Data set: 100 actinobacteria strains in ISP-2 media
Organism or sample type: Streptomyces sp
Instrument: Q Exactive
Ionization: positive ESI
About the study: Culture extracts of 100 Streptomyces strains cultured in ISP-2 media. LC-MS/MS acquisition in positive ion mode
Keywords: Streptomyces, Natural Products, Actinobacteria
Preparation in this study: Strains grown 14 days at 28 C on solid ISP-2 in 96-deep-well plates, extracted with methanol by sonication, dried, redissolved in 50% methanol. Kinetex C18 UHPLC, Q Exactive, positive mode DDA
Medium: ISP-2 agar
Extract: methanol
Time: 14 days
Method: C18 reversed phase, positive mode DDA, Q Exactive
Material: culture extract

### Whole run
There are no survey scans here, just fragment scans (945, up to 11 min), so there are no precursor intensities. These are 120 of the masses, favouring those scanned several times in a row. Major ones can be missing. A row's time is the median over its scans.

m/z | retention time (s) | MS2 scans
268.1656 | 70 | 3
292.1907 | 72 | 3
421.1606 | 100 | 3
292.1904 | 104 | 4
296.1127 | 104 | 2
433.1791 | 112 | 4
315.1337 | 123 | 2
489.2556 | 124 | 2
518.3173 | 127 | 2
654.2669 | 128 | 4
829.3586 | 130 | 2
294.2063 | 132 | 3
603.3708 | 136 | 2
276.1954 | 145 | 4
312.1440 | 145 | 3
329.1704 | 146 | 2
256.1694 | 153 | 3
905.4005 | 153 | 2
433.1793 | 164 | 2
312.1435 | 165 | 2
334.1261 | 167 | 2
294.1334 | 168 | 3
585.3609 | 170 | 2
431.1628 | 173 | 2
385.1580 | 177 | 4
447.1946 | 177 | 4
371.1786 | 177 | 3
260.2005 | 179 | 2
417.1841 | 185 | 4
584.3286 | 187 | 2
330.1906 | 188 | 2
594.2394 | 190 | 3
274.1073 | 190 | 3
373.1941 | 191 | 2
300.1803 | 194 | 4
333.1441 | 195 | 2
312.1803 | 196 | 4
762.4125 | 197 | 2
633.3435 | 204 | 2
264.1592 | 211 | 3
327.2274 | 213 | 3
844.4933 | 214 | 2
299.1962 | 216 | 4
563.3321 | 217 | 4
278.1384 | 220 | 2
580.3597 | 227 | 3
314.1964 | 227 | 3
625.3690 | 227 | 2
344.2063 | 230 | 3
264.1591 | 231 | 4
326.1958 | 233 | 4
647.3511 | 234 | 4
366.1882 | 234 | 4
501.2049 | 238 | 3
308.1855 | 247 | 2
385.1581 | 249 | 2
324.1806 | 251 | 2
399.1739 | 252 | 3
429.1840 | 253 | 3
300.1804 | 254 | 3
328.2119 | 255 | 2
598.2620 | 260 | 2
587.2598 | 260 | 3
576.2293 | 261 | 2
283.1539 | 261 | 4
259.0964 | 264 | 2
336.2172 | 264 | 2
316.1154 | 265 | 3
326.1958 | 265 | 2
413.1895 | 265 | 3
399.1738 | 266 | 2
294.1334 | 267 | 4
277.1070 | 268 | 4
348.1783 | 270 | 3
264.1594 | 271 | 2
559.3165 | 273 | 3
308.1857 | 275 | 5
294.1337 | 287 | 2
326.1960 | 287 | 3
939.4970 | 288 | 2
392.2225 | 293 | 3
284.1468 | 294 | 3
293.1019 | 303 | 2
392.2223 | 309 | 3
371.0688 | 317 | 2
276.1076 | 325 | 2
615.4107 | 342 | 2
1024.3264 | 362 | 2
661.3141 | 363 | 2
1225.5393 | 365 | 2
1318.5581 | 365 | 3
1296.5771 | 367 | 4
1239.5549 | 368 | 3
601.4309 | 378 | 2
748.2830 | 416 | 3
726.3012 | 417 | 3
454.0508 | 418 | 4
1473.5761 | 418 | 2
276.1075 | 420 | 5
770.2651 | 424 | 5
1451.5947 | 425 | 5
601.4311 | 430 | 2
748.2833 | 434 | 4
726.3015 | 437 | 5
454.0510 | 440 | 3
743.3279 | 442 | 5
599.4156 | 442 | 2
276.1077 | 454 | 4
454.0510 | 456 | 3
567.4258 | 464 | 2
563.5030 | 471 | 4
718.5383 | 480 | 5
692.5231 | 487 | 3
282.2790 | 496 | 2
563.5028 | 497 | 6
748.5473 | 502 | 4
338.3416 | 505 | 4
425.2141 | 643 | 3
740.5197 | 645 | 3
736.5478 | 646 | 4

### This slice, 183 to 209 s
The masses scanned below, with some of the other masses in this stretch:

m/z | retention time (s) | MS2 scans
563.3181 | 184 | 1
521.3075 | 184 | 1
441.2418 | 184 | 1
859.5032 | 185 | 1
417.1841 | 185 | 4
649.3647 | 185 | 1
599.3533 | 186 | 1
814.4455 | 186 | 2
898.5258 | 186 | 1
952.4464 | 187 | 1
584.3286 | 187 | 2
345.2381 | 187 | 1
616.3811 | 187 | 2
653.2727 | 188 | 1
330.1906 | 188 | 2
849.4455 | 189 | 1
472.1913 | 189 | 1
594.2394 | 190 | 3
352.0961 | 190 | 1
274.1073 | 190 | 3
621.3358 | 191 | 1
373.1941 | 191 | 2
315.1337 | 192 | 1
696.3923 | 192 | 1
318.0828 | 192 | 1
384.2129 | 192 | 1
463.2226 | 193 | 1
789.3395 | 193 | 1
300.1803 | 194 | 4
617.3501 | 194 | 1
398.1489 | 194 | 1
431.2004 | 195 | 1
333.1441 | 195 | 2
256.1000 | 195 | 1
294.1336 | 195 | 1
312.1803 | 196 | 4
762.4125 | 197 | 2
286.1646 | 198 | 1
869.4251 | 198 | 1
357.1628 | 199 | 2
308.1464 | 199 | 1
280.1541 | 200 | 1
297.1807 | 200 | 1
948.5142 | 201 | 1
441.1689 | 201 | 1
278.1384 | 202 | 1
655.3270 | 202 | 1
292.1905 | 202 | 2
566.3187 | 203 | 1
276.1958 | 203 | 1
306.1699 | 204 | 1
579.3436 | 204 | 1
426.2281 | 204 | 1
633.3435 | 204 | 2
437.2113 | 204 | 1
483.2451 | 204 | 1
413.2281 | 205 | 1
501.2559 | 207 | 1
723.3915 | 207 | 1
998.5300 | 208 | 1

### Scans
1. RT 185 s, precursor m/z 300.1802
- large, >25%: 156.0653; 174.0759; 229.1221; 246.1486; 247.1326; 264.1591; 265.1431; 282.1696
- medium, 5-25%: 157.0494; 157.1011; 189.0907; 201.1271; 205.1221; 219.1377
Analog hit: Cycloheximide | CC1CC(C)C(=O)C(C(O)CC2CC(=O)NC(=O)C2)C1 | [M+H]+ | delta +18.0106 | +H2O. (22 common, 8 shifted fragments) Ion formula C15H26NO5+. The formula is firmer than the structure.
Annotated peaks: 282.1696 C15H24NO4+ loss of H2O; 265.1431 C15H21O4+ loss of H2O + NH3; 264.1591 C15H22NO3+ loss of 2 H2O; 247.1326 C15H19O3+ loss of 2 H2O + NH3; 246.1486 C15H20NO2+ loss of 3 H2O; 229.1221 C15H17O2+; 219.1377 C14H19O2+; 205.1221 C13H17O2+; 201.1271 C14H17O+; 189.0907 C12H13O2+; 157.1011 C12H13+; 156.0653 C7H10NO3+

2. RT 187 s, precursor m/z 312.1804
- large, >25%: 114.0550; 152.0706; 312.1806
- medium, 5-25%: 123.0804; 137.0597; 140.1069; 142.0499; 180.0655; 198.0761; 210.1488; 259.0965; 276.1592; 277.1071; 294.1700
The ion is C16H26NO5+. Estimated probability 1.00.
Annotated peaks: 312.1806 C16H26NO5+ precursor; 294.1700 C16H24NO4+ loss of H2O; 276.1592 C16H22NO3+ loss of 2 H2O; 210.1488 C12H20NO2+; 198.0761 C9H12NO4+; 180.0655 C9H10NO3+; 152.0706 C8H10NO2+; 142.0499 C6H8NO3+; 140.1069 C8H14NO+; 137.0597 C8H9O2+; 123.0804 C8H11O+; 114.0550 C5H8NO2+

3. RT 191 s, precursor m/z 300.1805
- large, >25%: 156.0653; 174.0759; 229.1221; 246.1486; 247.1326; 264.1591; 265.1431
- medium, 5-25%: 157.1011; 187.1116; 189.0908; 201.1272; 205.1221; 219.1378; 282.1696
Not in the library, but it fragments like Cycloheximide (CC1CC(C)C(=O)C(C(O)CC2CC(=O)NC(=O)C2)C1) offset by +18.0106 = +H2O. (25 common, 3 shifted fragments) Ion formula C15H26NO5+. Reads as water added: a hydrated form, or a less dehydrated ion of the same compound. The formula is firmer than the structure.
Annotated peaks: 282.1696 C15H24NO4+ loss of H2O; 265.1431 C15H21O4+ loss of H2O + NH3; 264.1591 C15H22NO3+ loss of 2 H2O; 247.1326 C15H19O3+ loss of 2 H2O + NH3; 246.1486 C15H20NO2+ loss of 3 H2O; 229.1221 C15H17O2+; 219.1378 C14H19O2+; 205.1221 C13H17O2+; 201.1272 C14H17O+; 189.0908 C12H13O2+; 187.1116 C13H15O+; 157.1011 C12H13+; 156.0653 C7H10NO3+

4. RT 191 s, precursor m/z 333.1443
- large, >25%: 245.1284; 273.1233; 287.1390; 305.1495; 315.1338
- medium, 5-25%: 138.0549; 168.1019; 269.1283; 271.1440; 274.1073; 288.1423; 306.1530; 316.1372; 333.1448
Likely formula C17H20N2O5 ([M+H]+, ion C17H21N2O5+). Estimated probability 0.79.
Annotated peaks: 333.1448 C17H21N2O5+ precursor; 315.1338 C17H19N2O4+ loss of H2O; 305.1495 C16H21N2O4+ loss of CO; 287.1390 C16H19N2O3+ loss of CH2O2; 274.1073 C15H16NO4+ loss of C2H5NO; 273.1233 C15H17N2O3+ loss of C2H4O2; 271.1440 C16H19N2O2+ loss of CH2O3; 269.1283 C16H17N2O2+ loss of CH2O2 + H2O; 245.1284 C14H17N2O2+ loss of C3H4O3; 168.1019 C9H14NO2+; 138.0549 C7H8NO2+

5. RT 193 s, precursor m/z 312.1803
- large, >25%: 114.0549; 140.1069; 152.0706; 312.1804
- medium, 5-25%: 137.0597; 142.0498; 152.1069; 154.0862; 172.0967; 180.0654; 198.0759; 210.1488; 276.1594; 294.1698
The ion is C16H26NO5+. Estimated probability 1.00.
Annotated peaks: 312.1804 C16H26NO5+ precursor; 294.1698 C16H24NO4+ loss of H2O; 276.1594 C16H22NO3+ loss of 2 H2O; 210.1488 C12H20NO2+; 198.0759 C9H12NO4+; 180.0654 C9H10NO3+; 172.0967 C8H14NO3+; 154.0862 C8H12NO2+; 152.1069 C9H14NO+; 152.0706 C8H10NO2+; 142.0498 C6H8NO3+; 140.1069 C8H14NO+; 137.0597 C8H9O2+; 114.0549 C5H8NO2+

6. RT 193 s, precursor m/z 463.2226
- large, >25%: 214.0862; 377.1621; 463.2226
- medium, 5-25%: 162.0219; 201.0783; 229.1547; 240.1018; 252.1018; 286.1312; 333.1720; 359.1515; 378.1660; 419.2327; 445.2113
Likely formula C27H30N2O5 ([M+H]+, ion C27H31N2O5+). Estimated probability 0.74.
Annotated peaks: 463.2226 C27H31N2O5+ precursor; 445.2113 C27H29N2O4+ loss of H2O; 419.2327 C26H31N2O3+ loss of CO2; 377.1621 C23H23NO4+•; 286.1312 C16H18N2O3+•; 252.1018 C16H14NO2+; 240.1018 C15H14NO2+; 229.1547 C11H21N2O3+; 214.0862 C13H12NO2+; 201.0783 C12H11NO2+•

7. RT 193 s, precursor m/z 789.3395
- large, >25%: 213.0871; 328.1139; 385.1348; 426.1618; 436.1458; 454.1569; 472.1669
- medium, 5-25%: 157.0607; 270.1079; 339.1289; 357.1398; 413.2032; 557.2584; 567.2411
Fragments with one fitting formula: 157.0607 C6H9N2O3+. No confident formula. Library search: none.

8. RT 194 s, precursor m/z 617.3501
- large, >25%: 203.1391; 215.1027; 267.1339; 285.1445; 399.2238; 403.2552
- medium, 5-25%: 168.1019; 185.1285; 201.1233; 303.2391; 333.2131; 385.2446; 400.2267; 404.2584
Likely formula C27H48N6O10 ([M+H]+, ion C27H49N6O10+). Estimated probability 0.97.
Annotated peaks: 403.2552 C18H35N4O6+; 333.2131 C14H29N4O5+; 303.2391 C14H31N4O3+; 203.1391 C9H19N2O3+; 201.1233 C9H17N2O3+; 185.1285 C9H17N2O2+; 168.1019 C9H14NO2+

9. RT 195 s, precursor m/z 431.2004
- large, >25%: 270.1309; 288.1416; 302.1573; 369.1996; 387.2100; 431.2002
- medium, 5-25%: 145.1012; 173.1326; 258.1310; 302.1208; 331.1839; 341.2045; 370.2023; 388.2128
Precursor loses CO2 to 387.2100, C5H7NO3 to 302.1573. Fragments with one fitting formula: 173.1326 C13H17+, 145.1012 C11H13+. Ranked ion formulas (unconfirmed): C23H31N2O4S+ 0.37. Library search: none.

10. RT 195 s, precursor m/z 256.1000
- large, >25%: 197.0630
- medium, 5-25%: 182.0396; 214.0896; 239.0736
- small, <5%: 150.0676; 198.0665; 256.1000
Likely formula C12H17NO3S ([M+H]+, ion C12H18NO3S+). Estimated probability 0.98.
Annotated peaks: 256.1000 C12H18NO3S+ precursor; 239.0736 C12H15O3S+ loss of NH3; 214.0896 C10H16NO2S+ loss of C2H2O; 197.0630 C10H13O2S+ loss of C2H5NO; 182.0396 C9H10O2S+•
Ranked candidates for C12H17NO3S [M+H]+: 0.08 COc1cc(CCNC(C)=O)cc(O)c1SC (in silico); 0.03 COc1c(O)cc(CCNC(C)=O)cc1SC (in silico); 0.89 none of these

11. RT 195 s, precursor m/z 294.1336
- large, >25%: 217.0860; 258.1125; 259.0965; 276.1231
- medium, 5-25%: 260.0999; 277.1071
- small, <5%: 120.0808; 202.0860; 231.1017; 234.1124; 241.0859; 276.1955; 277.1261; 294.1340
The ion is C15H20NO5+. Estimated probability 1.00.
Annotated peaks: 294.1340 C15H20NO5+ precursor; 277.1071 C15H17O5+ loss of NH3; 276.1231 C15H18NO4+ loss of H2O; 259.0965 C15H15O4+ loss of H2O + NH3; 258.1125 C15H16NO3+ loss of 2 H2O; 231.1017 C14H15O3+ loss of CH5NO2; 217.0860 C13H13O3+ loss of C2H7NO2

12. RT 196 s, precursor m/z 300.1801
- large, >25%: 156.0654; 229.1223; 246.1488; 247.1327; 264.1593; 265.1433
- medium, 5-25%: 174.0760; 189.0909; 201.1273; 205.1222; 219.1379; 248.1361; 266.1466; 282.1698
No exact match. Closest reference: Cycloheximide, CC1CC(C)C(=O)C(C(O)CC2CC(=O)NC(=O)C2)C1 ([M+H]+ 282.1700), shifted by +18.0106 (+H2O). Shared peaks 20, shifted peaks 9. That gives C15H26NO5+. Treat the relationship as a lead only.
Annotated peaks: 282.1698 C15H24NO4+ loss of H2O; 265.1433 C15H21O4+ loss of H2O + NH3; 264.1593 C15H22NO3+ loss of 2 H2O; 247.1327 C15H19O3+ loss of 2 H2O + NH3; 246.1488 C15H20NO2+ loss of 3 H2O; 229.1223 C15H17O2+; 219.1379 C14H19O2+; 205.1222 C13H17O2+; 201.1273 C14H17O+; 189.0909 C12H13O2+; 156.0654 C7H10NO3+

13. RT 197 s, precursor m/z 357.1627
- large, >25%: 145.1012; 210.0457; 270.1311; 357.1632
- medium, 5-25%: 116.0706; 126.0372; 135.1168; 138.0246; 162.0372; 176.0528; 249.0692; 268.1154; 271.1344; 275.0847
Ranked ion formulas (unconfirmed): C20H25N2O2S+ 0.60. The first would be C20H24N2O2S as [M+H]+. Assuming C20H25N2O2S+: assigned product ions: 275.0847 C14H15N2O2S+, 270.1311 C17H20NS+, 268.1154 C17H18NS+, 249.0692 C12H13N2O2S+, 176.0528 C10H10NS+, 162.0372 C9H8NS+, 145.1012 C11H13+, 135.1168 C10H15+, 126.0372 C6H8NS+, 116.0706 C5H10NO2+. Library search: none.

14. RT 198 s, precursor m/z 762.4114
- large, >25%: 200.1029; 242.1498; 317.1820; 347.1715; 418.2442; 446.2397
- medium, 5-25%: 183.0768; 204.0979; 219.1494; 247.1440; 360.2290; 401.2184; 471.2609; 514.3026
No confident formula. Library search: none.

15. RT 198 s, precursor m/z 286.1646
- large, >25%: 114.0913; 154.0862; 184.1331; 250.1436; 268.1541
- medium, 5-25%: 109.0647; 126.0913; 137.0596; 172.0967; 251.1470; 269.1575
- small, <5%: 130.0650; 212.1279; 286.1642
Likely formula C14H23NO5 ([M+H]+, ion C14H24NO5+). Estimated probability 0.95.
Annotated peaks: 286.1642 C14H24NO5+ precursor; 268.1541 C14H22NO4+ loss of H2O; 250.1436 C14H20NO3+ loss of 2 H2O; 184.1331 C10H18NO2+; 172.0967 C8H14NO3+; 154.0862 C8H12NO2+; 137.0596 C8H9O2+; 126.0913 C7H12NO+; 114.0913 C6H12NO+; 109.0647 C7H9O+
Ranked candidates for C14H23NO5 [M+H]+: 0.18 CCC=C(C)C(=O)NCC(=O)C(C)C(O)C(C)C(=O)O; 0.82 none of these

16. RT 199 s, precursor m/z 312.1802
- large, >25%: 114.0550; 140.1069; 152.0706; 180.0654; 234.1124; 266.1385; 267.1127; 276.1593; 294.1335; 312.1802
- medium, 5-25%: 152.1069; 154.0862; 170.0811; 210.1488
The ion is C16H26NO5+. Estimated probability 1.00.
Annotated peaks: 312.1802 C16H26NO5+ precursor; 276.1593 C16H22NO3+ loss of 2 H2O; 266.1385 C14H20NO4+ loss of C2H6O; 234.1124 C13H16NO3+; 210.1488 C12H20NO2+; 180.0654 C9H10NO3+; 170.0811 C8H12NO3+; 154.0862 C8H12NO2+; 152.1069 C9H14NO+; 152.0706 C8H10NO2+; 140.1069 C8H14NO+; 114.0550 C5H8NO2+

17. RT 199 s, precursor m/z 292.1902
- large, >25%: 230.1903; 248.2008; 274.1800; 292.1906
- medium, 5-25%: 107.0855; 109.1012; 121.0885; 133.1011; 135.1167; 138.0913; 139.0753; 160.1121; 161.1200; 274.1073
Likely formula C17H25NO3 ([M+H]+, ion C17H26NO3+). Estimated probability 0.72.
Annotated peaks: 292.1906 C17H26NO3+ precursor; 274.1800 C17H24NO2+ loss of H2O; 248.2008 C16H26NO+ loss of CO2; 230.1903 C16H24N+ loss of CH2O3; 161.1200 C11H15N+•; 160.1121 C11H14N+; 139.0753 C8H11O2+; 138.0913 C8H12NO+; 135.1167 C10H15+; 133.1011 C10H13+; 121.0885 C8H11N+•; 109.1012 C8H13+; 107.0855 C8H11+
Ranked candidates for C17H25NO3 [M+H]+: 0.06 CC(C)C1C2C(=O)OC1C13OCCN1CC1CCC2C13C; 0.03 2-Oxostenine, CCC1C2CCCCN3C(=O)CC(C4C(C)C(=O)OC14)C23; 0.91 none of these

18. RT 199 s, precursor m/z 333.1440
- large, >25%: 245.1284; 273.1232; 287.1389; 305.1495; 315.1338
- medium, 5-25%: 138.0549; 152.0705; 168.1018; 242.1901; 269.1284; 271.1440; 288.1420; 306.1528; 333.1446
Likely formula C17H20N2O5 ([M+H]+, ion C17H21N2O5+). Estimated probability 0.79.
Annotated peaks: 333.1446 C17H21N2O5+ precursor; 315.1338 C17H19N2O4+ loss of H2O; 305.1495 C16H21N2O4+ loss of CO; 287.1389 C16H19N2O3+ loss of CH2O2; 273.1232 C15H17N2O3+ loss of C2H4O2; 271.1440 C16H19N2O2+ loss of CH2O3; 269.1284 C16H17N2O2+ loss of CH2O2 + H2O; 245.1284 C14H17N2O2+ loss of C3H4O3; 168.1018 C9H14NO2+; 152.0705 C8H10NO2+; 138.0549 C7H8NO2+

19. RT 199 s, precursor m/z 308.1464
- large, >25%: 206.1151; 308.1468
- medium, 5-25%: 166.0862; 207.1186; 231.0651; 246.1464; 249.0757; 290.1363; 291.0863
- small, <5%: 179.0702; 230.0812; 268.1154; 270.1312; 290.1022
Comes out with scan 15, and the two masses fit one molecule, C14H23NO5, as [M+H]+ there and [M+Na]+ here. So this ion is probably C14H23NNaO5+.
Annotated peaks: 308.1468 C14H23NNaO5+ precursor; 290.1363 C14H21NNaO4+ loss of H2O; 270.1312 C11H21NNaO5+ loss of C3H2; 268.1154 C11H19NNaO5+ loss of C3H4; 246.1464 C13H21NNaO2+ loss of CH2O3; 206.1151 C10H17NNaO2+; 179.0702 C10H11O3+; 166.0862 C9H12NO2+
Ranked candidates for C14H23NO5 [M+Na]+: 0.20 CCC=C(C)C(=O)NCC(=O)C(C)C(O)C(C)C(=O)O; 0.80 none of these

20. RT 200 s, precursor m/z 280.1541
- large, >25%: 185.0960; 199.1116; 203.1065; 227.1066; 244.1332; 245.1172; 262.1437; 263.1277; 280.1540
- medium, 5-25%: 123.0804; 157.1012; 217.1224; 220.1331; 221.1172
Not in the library, but it fragments like Cycloheximide (CC1CC(C)C(=O)C(C(O)CC2CC(=O)NC(=O)C2)C1) offset by -2.0157 = -H2. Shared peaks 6, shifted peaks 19. Formula C15H21NO4, [M+H]+. Reads as two fewer hydrogens (one more ring or double bond). The link is tentative.
Annotated peaks: 280.1540 C15H22NO4+ precursor; 263.1277 C15H19O4+ loss of NH3; 262.1437 C15H20NO3+ loss of H2O; 245.1172 C15H17O3+ loss of H2O + NH3; 244.1332 C15H18NO2+ loss of 2 H2O; 227.1066 C15H15O2+ loss of 2 H2O + NH3; 220.1331 C13H18NO2+ loss of C2H4O2; 217.1224 C14H17O2+ loss of CH5NO2; 203.1065 C13H15O2+ loss of C2H7NO2; 199.1116 C14H15O+; 185.0960 C13H13O+; 157.1012 C12H13+; 123.0804 C8H11O+

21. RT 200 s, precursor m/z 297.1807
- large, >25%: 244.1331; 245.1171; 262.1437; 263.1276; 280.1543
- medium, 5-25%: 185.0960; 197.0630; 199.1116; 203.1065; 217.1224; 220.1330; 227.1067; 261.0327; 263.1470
Appears at about the same time as scan 20, and together they fit one molecule, C15H21NO4, as [M+H]+ there and [M+NH4]+ here. The ion is then C15H25N2O4+.
Annotated peaks: 280.1543 C15H22NO4+ loss of NH3; 262.1437 C15H20NO3+ loss of H2O + NH3; 244.1331 C15H18NO2+ loss of 2 H2O + NH3; 220.1330 C13H18NO2+ loss of C2H7NO2; 217.1224 C14H17O2+; 203.1065 C13H15O2+; 199.1116 C14H15O+; 185.0960 C13H13O+

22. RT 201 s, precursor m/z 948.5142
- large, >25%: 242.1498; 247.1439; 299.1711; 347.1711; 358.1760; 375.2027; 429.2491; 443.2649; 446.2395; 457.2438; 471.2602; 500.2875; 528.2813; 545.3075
No confident formula. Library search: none.

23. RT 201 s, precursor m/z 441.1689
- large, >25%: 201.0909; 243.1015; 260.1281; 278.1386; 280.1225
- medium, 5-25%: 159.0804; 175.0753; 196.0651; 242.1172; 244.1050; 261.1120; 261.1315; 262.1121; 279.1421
Ranked ion formulas (unconfirmed): C20H29N2O7S+ 0.14. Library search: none.

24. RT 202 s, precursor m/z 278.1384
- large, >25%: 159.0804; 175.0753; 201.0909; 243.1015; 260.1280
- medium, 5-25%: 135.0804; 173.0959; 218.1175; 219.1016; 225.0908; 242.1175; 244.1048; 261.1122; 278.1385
The ion is C15H20NO4+. Estimated probability 1.00.
Annotated peaks: 278.1385 C15H20NO4+ precursor; 261.1122 C15H17O4+ loss of NH3; 260.1280 C15H18NO3+ loss of H2O; 243.1015 C15H15O3+ loss of H2O + NH3; 242.1175 C15H16NO2+ loss of 2 H2O; 225.0908 C15H13O2+ loss of 2 H2O + NH3; 219.1016 C13H15O3+ loss of C2H5NO; 218.1175 C13H16NO2+ loss of C2H4O2; 201.0909 C13H13O2+ loss of C2H7NO2; 175.0753 C11H11O2+; 173.0959 C12H13O+; 159.0804 C11H11O+; 135.0804 C9H11O+

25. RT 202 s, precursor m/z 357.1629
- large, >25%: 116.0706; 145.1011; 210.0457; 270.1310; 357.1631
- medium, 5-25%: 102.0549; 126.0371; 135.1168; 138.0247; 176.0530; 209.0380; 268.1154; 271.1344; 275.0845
Ranked ion formulas (unconfirmed): C20H25N2O2S+ 0.66. The first would be C20H24N2O2S as [M+H]+. Assuming C20H25N2O2S+: peaks explained: 275.0845 C14H15N2O2S+, 270.1310 C17H20NS+, 268.1154 C17H18NS+, 209.0380 C9H9N2O2S+, 176.0530 C10H10NS+, 145.1011 C11H13+, 135.1168 C10H15+, 126.0371 C6H8NS+, 116.0706 C5H10NO2+, 102.0549 C4H8NO2+. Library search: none.

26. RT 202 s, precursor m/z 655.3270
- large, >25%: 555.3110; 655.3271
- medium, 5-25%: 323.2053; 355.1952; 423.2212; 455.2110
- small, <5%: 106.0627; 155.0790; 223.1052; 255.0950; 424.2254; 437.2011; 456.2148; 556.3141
Likely formula C27H48N6O11 ([M+Na]+, ion C27H48N6NaO11+). Estimated probability 0.99.
Annotated peaks: 655.3271 C27H48N6NaO11+ precursor; 223.1052 C9H16N2NaO3+; 106.0627 C5H9NNa+

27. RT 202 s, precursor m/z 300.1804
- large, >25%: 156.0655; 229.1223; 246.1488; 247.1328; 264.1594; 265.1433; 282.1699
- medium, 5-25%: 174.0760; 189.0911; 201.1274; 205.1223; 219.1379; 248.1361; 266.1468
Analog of Cycloheximide (CC1CC(C)C(=O)C(C(O)CC2CC(=O)NC(=O)C2)C1); mass difference +18.0106, +H2O. (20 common, 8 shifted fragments) That gives C15H26NO5+. Treat the relationship as a lead only.
Annotated peaks: 282.1699 C15H24NO4+ loss of H2O; 265.1433 C15H21O4+ loss of H2O + NH3; 264.1594 C15H22NO3+ loss of 2 H2O; 247.1328 C15H19O3+ loss of 2 H2O + NH3; 246.1488 C15H20NO2+ loss of 3 H2O; 229.1223 C15H17O2+; 219.1379 C14H19O2+; 205.1223 C13H17O2+; 201.1274 C14H17O+; 189.0911 C12H13O2+; 156.0655 C7H10NO3+

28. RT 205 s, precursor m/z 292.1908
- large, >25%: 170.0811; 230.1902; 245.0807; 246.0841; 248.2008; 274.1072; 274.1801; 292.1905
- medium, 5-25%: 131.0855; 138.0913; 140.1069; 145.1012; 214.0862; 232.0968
Likely formula C17H25NO3 ([M+H]+, ion C17H26NO3+). Estimated probability 0.78.
Annotated peaks: 292.1905 C17H26NO3+ precursor; 274.1801 C17H24NO2+ loss of H2O; 248.2008 C16H26NO+ loss of CO2; 230.1902 C16H24N+ loss of CH2O3; 170.0811 C8H12NO3+; 145.1012 C11H13+; 140.1069 C8H14NO+; 138.0913 C8H12NO+; 131.0855 C10H11+

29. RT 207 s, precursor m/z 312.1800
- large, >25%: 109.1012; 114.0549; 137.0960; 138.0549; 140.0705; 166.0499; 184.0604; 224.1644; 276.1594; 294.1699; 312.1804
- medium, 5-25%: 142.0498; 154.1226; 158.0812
The ion is C16H26NO5+. Estimated probability 0.99.
Annotated peaks: 312.1804 C16H26NO5+ precursor; 294.1699 C16H24NO4+ loss of H2O; 276.1594 C16H22NO3+ loss of 2 H2O; 224.1644 C13H22NO2+ loss of C3H4O3; 184.0604 C8H10NO4+; 166.0499 C8H8NO3+; 158.0812 C7H12NO3+; 154.1226 C9H16NO+; 142.0498 C6H8NO3+; 140.0705 C7H10NO2+; 138.0549 C7H8NO2+; 137.0960 C9H13O+; 114.0549 C5H8NO2+; 109.1012 C8H13+

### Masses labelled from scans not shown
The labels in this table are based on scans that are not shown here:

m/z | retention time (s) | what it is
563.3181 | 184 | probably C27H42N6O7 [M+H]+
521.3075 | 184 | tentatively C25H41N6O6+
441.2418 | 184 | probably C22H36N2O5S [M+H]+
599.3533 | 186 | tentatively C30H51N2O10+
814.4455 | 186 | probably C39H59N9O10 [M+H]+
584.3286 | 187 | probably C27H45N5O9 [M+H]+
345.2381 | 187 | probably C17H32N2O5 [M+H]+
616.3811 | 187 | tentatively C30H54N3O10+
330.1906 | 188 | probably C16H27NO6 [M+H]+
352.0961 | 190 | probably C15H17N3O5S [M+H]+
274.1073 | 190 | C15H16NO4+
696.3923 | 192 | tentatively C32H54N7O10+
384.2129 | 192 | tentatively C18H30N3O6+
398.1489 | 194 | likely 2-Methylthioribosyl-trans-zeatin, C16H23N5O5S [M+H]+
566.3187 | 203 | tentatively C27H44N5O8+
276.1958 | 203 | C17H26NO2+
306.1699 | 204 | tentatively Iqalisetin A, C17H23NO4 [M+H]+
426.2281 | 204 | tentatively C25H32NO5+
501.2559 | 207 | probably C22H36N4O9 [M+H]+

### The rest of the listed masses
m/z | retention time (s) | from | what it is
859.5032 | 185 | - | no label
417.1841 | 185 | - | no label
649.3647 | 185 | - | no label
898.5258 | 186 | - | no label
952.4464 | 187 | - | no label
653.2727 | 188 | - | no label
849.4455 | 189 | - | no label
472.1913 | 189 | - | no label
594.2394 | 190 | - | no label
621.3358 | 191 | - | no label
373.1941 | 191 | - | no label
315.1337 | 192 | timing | probably [M+H-H2O]+ of the molecule that gives 333.1441 (C17H20N2O5)
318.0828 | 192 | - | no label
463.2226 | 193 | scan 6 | probably C27H30N2O5 [M+H]+
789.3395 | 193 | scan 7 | no label
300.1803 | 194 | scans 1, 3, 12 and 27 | C15H26NO5+
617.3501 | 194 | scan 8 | probably C27H48N6O10 [M+H]+
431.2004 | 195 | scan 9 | no label
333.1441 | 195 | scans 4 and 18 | probably C17H20N2O5 [M+H]+
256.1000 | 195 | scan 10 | probably C12H17NO3S [M+H]+
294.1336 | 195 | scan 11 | C15H20NO5+
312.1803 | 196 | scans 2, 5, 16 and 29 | C16H26NO5+
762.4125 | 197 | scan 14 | no label
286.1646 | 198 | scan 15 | probably C14H23NO5 [M+H]+
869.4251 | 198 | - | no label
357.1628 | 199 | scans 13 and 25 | no label
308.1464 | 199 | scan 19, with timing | probably [M+Na]+ of the molecule that gives 286.1646 (C14H23NO5)
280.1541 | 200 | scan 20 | probably C15H21NO4 [M+H]+
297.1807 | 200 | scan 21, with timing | probably [M+NH4]+ of the molecule that gives 280.1541 (C15H21NO4)
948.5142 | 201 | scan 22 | no label
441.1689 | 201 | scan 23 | no label
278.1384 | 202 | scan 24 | C15H20NO4+
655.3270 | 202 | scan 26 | probably C27H48N6O11 [M+Na]+
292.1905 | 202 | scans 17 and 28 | probably C17H25NO3 [M+H]+
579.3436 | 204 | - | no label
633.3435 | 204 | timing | probably [M+H]+ of the molecule that gives 655.3270 (C27H48N6O11)
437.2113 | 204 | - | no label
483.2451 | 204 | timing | probably [M+H-H2O]+ of the molecule that gives 501.2559 (C22H36N4O9)
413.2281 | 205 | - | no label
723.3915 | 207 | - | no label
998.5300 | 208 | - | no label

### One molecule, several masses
- At 195 s, 2 masses probably come from one molecule, C17H20N2O5: 333.1441 [M+H]+ and 315.1337 [M+H-H2O]+.
- At 198 s, 2 masses probably come from one molecule, C14H23NO5: 286.1646 [M+H]+ and 308.1464 [M+Na]+.
- At 200 s, 2 masses probably come from one molecule, C15H21NO4: 280.1541 [M+H]+ and 297.1807 [M+NH4]+.
- At 202 s, 2 masses probably come from one molecule, C27H48N6O11: 655.3270 [M+Na]+ and 633.3435 [M+H]+.
- At 207 s, 2 masses probably come from one molecule, C22H36N4O9: 501.2559 [M+H]+ and 483.2451 [M+H-H2O]+.